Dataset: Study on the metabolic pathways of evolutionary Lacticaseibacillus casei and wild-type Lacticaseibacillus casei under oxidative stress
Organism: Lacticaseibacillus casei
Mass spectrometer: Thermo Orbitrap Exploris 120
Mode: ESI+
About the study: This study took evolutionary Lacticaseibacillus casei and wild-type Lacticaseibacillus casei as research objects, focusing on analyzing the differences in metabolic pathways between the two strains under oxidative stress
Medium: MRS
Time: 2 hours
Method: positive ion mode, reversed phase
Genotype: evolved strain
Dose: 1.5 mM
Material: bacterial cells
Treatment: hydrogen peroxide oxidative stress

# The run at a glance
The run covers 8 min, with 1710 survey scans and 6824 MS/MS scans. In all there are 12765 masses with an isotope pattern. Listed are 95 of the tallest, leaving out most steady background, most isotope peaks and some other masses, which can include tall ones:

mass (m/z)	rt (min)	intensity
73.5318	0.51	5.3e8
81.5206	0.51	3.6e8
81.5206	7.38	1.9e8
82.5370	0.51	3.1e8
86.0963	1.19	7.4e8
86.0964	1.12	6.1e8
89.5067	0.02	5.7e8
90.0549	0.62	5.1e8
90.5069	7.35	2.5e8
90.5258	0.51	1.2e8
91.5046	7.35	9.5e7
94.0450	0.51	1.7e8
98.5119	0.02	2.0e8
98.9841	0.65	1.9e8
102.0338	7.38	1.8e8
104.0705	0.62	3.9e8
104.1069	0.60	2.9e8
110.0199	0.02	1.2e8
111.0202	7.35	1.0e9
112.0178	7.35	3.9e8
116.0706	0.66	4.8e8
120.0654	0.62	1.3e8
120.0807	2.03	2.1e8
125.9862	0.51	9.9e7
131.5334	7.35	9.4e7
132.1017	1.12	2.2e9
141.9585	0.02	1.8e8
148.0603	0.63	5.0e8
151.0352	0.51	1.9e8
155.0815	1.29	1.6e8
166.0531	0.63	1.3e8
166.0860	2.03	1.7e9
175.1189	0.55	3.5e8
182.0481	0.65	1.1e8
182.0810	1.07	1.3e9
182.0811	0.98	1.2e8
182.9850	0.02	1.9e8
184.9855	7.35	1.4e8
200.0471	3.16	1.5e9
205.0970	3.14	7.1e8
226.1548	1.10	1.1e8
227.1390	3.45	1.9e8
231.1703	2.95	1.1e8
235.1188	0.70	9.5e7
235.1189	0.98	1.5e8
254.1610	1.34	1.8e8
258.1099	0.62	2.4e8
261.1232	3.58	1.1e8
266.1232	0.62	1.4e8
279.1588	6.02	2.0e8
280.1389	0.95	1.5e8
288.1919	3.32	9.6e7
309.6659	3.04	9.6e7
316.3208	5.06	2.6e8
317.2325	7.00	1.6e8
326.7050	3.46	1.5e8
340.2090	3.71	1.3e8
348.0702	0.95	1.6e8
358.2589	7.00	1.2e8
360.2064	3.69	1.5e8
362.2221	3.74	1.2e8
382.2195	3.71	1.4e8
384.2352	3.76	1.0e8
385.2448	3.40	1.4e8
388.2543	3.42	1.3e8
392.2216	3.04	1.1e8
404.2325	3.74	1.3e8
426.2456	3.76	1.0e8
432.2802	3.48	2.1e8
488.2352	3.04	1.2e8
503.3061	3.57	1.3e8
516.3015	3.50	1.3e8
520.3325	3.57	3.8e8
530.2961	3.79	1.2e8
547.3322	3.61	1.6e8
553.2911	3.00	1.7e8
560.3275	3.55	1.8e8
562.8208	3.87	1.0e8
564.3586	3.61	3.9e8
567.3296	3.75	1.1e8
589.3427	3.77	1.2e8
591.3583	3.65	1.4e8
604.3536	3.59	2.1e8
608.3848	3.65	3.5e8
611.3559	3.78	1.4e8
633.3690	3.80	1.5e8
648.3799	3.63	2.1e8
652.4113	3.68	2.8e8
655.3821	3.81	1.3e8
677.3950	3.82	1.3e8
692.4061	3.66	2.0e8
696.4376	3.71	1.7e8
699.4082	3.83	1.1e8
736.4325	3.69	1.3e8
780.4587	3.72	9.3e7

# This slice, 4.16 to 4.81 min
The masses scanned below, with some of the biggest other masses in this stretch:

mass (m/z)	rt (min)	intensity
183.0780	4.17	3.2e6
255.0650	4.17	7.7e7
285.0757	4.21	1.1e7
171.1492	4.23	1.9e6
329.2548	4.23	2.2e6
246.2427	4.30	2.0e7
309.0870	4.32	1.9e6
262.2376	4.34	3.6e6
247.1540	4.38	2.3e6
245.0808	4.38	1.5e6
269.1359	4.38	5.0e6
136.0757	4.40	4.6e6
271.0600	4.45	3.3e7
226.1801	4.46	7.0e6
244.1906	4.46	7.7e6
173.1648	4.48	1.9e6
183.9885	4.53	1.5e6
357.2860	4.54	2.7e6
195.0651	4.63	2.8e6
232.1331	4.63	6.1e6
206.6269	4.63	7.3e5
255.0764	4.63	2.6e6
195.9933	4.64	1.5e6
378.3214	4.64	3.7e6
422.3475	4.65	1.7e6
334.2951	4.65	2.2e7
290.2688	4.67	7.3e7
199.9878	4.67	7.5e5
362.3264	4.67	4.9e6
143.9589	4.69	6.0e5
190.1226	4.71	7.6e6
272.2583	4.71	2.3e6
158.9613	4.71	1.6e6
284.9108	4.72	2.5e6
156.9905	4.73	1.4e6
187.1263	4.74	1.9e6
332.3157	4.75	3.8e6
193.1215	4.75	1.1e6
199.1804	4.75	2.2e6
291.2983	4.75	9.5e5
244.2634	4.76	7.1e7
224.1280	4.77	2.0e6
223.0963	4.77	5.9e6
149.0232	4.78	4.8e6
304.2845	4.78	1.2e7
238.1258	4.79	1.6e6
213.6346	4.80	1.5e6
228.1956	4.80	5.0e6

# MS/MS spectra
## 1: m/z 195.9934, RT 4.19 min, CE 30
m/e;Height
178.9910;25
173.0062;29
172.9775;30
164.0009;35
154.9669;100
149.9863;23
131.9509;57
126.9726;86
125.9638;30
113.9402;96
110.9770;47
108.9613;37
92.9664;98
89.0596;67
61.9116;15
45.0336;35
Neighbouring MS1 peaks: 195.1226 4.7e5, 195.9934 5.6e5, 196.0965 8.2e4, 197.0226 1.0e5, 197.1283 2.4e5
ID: Likely inorganic or metal-containing ion. Confidence 0.80.

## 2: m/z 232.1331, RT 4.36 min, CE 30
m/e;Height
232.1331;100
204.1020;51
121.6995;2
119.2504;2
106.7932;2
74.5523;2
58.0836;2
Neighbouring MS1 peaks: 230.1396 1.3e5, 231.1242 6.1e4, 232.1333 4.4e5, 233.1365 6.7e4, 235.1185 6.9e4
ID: The ion is C14H18NO2+. This scan alone may not settle the call. Confidence 0.97.
Fragment ions:
- m/z 204.1020 C12H14NO2+
- m/z 232.1331 C14H18NO2+ precursor

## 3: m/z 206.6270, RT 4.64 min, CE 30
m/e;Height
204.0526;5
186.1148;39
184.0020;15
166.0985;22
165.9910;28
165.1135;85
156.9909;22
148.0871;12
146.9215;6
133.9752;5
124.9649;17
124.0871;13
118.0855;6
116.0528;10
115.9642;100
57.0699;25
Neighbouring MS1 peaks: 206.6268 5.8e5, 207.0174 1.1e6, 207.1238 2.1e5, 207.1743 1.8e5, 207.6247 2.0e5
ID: No confident formula. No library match. The spectrum may be mixed.

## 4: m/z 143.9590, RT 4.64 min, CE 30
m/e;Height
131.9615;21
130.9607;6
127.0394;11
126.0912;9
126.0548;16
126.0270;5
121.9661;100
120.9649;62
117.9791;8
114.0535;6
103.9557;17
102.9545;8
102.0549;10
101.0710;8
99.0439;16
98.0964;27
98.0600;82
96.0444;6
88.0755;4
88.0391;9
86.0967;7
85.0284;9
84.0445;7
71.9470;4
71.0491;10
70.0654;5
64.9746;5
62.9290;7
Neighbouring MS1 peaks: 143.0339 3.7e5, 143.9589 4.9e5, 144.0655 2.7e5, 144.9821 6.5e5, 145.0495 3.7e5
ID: No confident formula. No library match. The spectrum may be mixed.

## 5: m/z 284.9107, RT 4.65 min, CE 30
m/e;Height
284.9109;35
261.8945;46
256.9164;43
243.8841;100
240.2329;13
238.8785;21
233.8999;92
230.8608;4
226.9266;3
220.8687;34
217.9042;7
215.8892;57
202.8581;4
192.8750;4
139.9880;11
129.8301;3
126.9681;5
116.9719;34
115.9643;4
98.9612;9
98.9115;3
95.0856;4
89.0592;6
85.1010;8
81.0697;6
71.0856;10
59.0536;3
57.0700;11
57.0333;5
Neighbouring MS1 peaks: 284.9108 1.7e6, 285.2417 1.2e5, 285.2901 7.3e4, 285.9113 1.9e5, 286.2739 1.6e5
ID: Likely inorganic or metal-containing ion. Confidence 0.80.

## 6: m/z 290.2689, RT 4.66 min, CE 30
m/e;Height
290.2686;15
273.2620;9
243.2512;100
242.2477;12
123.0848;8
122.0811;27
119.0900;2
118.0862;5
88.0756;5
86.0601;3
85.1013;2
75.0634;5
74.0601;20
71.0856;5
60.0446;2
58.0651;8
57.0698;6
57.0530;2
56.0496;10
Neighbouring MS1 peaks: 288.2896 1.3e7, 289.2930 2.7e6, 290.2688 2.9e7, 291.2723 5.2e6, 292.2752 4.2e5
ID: Ion formula probably C16H36NO3+. Some main peaks are unassigned, so the spectrum may be mixed.

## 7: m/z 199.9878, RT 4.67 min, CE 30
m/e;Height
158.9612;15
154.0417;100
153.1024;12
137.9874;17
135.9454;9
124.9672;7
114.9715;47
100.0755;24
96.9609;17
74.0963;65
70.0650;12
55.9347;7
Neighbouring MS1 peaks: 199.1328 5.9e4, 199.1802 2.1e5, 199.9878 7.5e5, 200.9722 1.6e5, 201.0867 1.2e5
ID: No confident formula. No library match.

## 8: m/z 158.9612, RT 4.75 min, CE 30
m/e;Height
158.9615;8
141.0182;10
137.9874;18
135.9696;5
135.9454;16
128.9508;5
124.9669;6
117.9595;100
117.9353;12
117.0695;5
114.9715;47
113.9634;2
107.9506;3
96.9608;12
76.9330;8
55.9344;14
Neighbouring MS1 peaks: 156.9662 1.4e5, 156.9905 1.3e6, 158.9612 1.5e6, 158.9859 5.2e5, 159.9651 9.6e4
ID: Likely inorganic or metal-containing ion. Confidence 0.80.

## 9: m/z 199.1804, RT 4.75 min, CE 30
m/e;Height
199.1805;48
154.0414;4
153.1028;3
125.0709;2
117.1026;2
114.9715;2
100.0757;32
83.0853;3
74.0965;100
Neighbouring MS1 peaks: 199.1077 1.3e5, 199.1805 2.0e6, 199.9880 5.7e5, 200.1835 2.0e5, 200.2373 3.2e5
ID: C11H23N2O+; most likely C11H22N2O as [M+H]+. No structure assigned. Confidence 0.95. Likely class: Organic carbonic acids and derivatives.
Fragment ions:
- m/z 74.0965 C4H12N+
- m/z 100.0757 C5H10NO+
- m/z 199.1805 C11H23N2O+ precursor
Structure candidates for C11H22N2O [M+H]+, most likely first:
- 3-cyclohexyl-1,1-diethylurea, CCN(CC)C(=O)NC1CCCCC1: 0.20
- not listed: 0.80

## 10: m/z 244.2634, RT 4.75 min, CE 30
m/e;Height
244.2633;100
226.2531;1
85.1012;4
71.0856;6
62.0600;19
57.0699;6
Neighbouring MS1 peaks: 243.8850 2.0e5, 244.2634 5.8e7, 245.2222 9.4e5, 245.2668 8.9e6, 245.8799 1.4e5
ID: C15H34NO+; most likely C15H33NO as [M+H]+. No structure assigned. Confidence 0.99.
Fragment ions:
- m/z 57.0699 C4H9+
- m/z 62.0600 C2H8NO+
- m/z 71.0856 C5H11+
- m/z 85.1012 C6H13+
- m/z 244.2633 C15H34NO+ precursor
Structure candidates for C15H33NO [M+H]+, most likely first:
- 2-(tridecan-2-ylamino)ethanol, CCCCCCCCCCCC(C)NCCO: 0.16
- not listed: 0.84

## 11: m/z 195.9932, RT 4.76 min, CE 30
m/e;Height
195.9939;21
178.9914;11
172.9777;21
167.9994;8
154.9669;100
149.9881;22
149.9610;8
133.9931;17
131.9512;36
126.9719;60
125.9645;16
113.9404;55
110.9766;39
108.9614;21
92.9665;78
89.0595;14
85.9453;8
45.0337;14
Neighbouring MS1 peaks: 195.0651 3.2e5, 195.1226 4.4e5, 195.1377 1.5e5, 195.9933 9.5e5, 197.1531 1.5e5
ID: Likely inorganic or metal-containing ion. Confidence 0.80.

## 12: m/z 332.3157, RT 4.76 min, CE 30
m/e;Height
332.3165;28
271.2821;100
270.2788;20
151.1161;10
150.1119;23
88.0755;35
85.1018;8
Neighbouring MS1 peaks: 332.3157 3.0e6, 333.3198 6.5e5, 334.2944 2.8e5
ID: The ion is C19H42NO3+. This scan alone may not settle the call. Some main peaks are unassigned, so the spectrum may be mixed.

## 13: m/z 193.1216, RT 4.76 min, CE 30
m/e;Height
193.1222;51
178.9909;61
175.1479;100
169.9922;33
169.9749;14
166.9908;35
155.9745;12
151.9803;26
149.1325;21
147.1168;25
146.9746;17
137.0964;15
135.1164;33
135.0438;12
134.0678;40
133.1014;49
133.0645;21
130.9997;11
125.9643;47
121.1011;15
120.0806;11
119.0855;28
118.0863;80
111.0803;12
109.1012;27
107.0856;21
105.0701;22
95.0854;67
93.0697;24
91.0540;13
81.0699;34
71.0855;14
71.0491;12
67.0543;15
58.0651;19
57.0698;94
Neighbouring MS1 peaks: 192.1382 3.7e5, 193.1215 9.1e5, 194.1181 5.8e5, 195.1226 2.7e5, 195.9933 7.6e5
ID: Mass differences fit CO2 to 149.1325, CH2O2 to 147.1168, C2H4O2 to 133.1014. By mass alone: 149.1325 C11H17+, 147.1168 C11H15+, 137.0964 C9H13O+, 135.1164 C10H15+, 133.1014 C10H13+, 121.1011 C9H13+, 120.0806 C8H10N+, 119.0855 C9H11+, 111.0803 C7H11O+, 109.1012 C8H13+, 107.0856 C8H11+, 105.0701 C8H9+, 95.0854 C7H11+, 93.0697 C7H9+, 91.0540 C7H7+, 81.0699 C6H9+, 71.0855 C5H11+, 71.0491 C4H7O+, 67.0543 C5H7+, 58.0651 C3H8N+, 57.0698 C4H9+. No confident formula. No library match.

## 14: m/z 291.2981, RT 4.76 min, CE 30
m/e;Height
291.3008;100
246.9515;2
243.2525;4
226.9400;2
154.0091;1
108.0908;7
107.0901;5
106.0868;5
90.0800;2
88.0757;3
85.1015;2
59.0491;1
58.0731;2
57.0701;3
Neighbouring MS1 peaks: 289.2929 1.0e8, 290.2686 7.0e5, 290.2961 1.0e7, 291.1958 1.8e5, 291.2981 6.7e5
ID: By mass alone: 88.0757 C4H10NO+, 85.1015 C6H13+, 59.0491 C3H7O+, 57.0701 C4H9+. No confident formula. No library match.

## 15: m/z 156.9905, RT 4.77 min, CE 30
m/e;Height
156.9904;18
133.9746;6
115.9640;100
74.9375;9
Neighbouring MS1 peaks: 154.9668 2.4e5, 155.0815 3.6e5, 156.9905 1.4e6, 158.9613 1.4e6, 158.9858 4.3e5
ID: Likely inorganic or metal-containing ion. Confidence 0.80.

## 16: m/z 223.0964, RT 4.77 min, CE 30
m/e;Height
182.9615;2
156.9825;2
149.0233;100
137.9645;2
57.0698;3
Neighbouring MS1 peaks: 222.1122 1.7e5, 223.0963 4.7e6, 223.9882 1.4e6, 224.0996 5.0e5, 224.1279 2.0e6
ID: [M+H]+ of C12H14O4: Diethyl phthalate, CCOC(=O)c1ccccc1C(=O)OCC. Confidence 0.90. Likely class: Benzene and substituted derivatives.
Fragment ions:
- m/z 149.0233 C8H5O3+
Structure candidates for C12H14O4 [M+H]+, most likely first:
- Diethyl phthalate, CCOC(=O)c1ccccc1C(=O)OCC: 0.90
- not listed: 0.10

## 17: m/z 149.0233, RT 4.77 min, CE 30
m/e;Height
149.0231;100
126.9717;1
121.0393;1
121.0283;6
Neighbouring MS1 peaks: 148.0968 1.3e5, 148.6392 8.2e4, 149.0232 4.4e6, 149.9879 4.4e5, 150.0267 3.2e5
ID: Comes out with scan 16, whose fragments include this mass, so it may be a piece broken off in the ion source. Going by this scan only: The ion is C8H5O3+. Possibly formed in the source. Confidence 0.97.
Fragment ions:
- m/z 121.0283 C7H5O2+
- m/z 149.0231 C8H5O3+ precursor

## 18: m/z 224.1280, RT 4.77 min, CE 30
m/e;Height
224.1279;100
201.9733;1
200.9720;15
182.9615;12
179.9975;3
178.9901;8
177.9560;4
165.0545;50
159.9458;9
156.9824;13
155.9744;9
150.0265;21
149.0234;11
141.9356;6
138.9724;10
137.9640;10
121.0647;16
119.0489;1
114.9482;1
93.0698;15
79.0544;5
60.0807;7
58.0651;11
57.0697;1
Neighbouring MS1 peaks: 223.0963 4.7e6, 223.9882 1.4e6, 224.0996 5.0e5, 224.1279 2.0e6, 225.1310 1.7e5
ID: Ion formula probably C12H18NO3+.

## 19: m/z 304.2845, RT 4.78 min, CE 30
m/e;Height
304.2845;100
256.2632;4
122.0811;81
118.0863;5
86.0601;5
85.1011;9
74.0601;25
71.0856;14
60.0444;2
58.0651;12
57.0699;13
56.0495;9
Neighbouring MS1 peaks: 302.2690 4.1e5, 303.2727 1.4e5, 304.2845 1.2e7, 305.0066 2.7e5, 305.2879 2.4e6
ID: The ion is C17H38NO3+. Confidence 0.96.
Fragment ions:
- m/z 56.0495 C3H6N+
- m/z 57.0699 C4H9+
- m/z 58.0651 C3H8N+
- m/z 71.0856 C5H11+
- m/z 74.0601 C3H8NO+
- m/z 85.1011 C6H13+
- m/z 86.0601 C4H8NO+
- m/z 118.0863 C5H12NO2+
- m/z 122.0811 C4H12NO3+
- m/z 256.2632 C16H34NO+
- m/z 304.2845 C17H38NO3+ precursor

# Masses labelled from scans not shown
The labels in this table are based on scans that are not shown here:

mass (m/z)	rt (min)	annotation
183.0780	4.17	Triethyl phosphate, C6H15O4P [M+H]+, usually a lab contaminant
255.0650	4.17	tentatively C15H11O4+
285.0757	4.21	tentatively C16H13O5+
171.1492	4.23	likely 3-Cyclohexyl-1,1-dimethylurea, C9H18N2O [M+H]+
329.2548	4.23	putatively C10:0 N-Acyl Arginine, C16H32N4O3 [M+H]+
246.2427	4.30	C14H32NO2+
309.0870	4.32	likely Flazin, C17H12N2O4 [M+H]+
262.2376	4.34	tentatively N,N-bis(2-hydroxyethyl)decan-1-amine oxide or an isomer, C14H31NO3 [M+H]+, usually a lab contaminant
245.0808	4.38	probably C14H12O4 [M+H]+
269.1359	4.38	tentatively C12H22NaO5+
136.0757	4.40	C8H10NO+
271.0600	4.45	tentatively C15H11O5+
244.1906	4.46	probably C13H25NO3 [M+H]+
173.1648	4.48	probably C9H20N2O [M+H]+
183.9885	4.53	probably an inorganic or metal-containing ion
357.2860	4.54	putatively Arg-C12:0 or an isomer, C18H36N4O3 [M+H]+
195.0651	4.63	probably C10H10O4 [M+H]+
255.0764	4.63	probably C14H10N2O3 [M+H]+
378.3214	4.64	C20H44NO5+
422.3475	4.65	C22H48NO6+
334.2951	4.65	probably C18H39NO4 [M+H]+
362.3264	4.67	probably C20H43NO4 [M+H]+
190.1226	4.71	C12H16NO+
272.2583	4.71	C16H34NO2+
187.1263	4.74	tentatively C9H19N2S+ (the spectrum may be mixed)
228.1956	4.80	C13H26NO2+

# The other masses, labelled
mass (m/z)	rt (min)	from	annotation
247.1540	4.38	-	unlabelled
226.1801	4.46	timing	probably [M+H-H2O]+ of the molecule that gives 244.1906 (C13H25NO3)
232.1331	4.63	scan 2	probably C14H18NO2+
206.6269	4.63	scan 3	unlabelled
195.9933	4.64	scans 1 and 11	probably an inorganic or metal-containing ion
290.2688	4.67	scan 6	tentatively C16H36NO3+ (the spectrum may be mixed)
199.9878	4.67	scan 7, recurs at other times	unlabelled (perhaps background, or a peak's tail)
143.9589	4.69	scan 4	unlabelled
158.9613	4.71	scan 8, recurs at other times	probably an inorganic or metal-containing ion (perhaps background, or a peak's tail)
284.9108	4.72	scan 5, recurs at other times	probably an inorganic or metal-containing ion (perhaps background, or a peak's tail)
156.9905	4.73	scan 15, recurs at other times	probably an inorganic or metal-containing ion (perhaps background, or a peak's tail)
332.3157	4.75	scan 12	probably C19H42NO3+ (the spectrum may be mixed)
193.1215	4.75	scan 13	unlabelled
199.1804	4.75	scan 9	probably C11H22N2O [M+H]+
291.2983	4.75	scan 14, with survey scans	probably an isotope peak of 288.2894
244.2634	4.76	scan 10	probably C15H33NO [M+H]+
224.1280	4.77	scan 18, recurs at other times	tentatively C12H18NO3+ (perhaps background, or a peak's tail)
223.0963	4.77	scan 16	Diethyl phthalate, C12H14O4 [M+H]+, usually a lab contaminant
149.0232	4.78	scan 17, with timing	C8H5O3+, probably an in-source fragment of the molecule that gives 223.0963 (Diethyl phthalate), usually a lab contaminant
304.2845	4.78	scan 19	C17H38NO3+
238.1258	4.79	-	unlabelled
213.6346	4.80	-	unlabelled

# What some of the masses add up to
- At 4.46 min, 2 masses probably come from one molecule, C13H25NO3: 244.1906 [M+H]+ and 226.1801 [M+H-H2O]+.
- At 4.77 min, 2 masses probably come from one molecule, Diethyl phthalate (C12H14O4), usually a lab contaminant: 223.0963 [M+H]+ and 149.0232 fragment.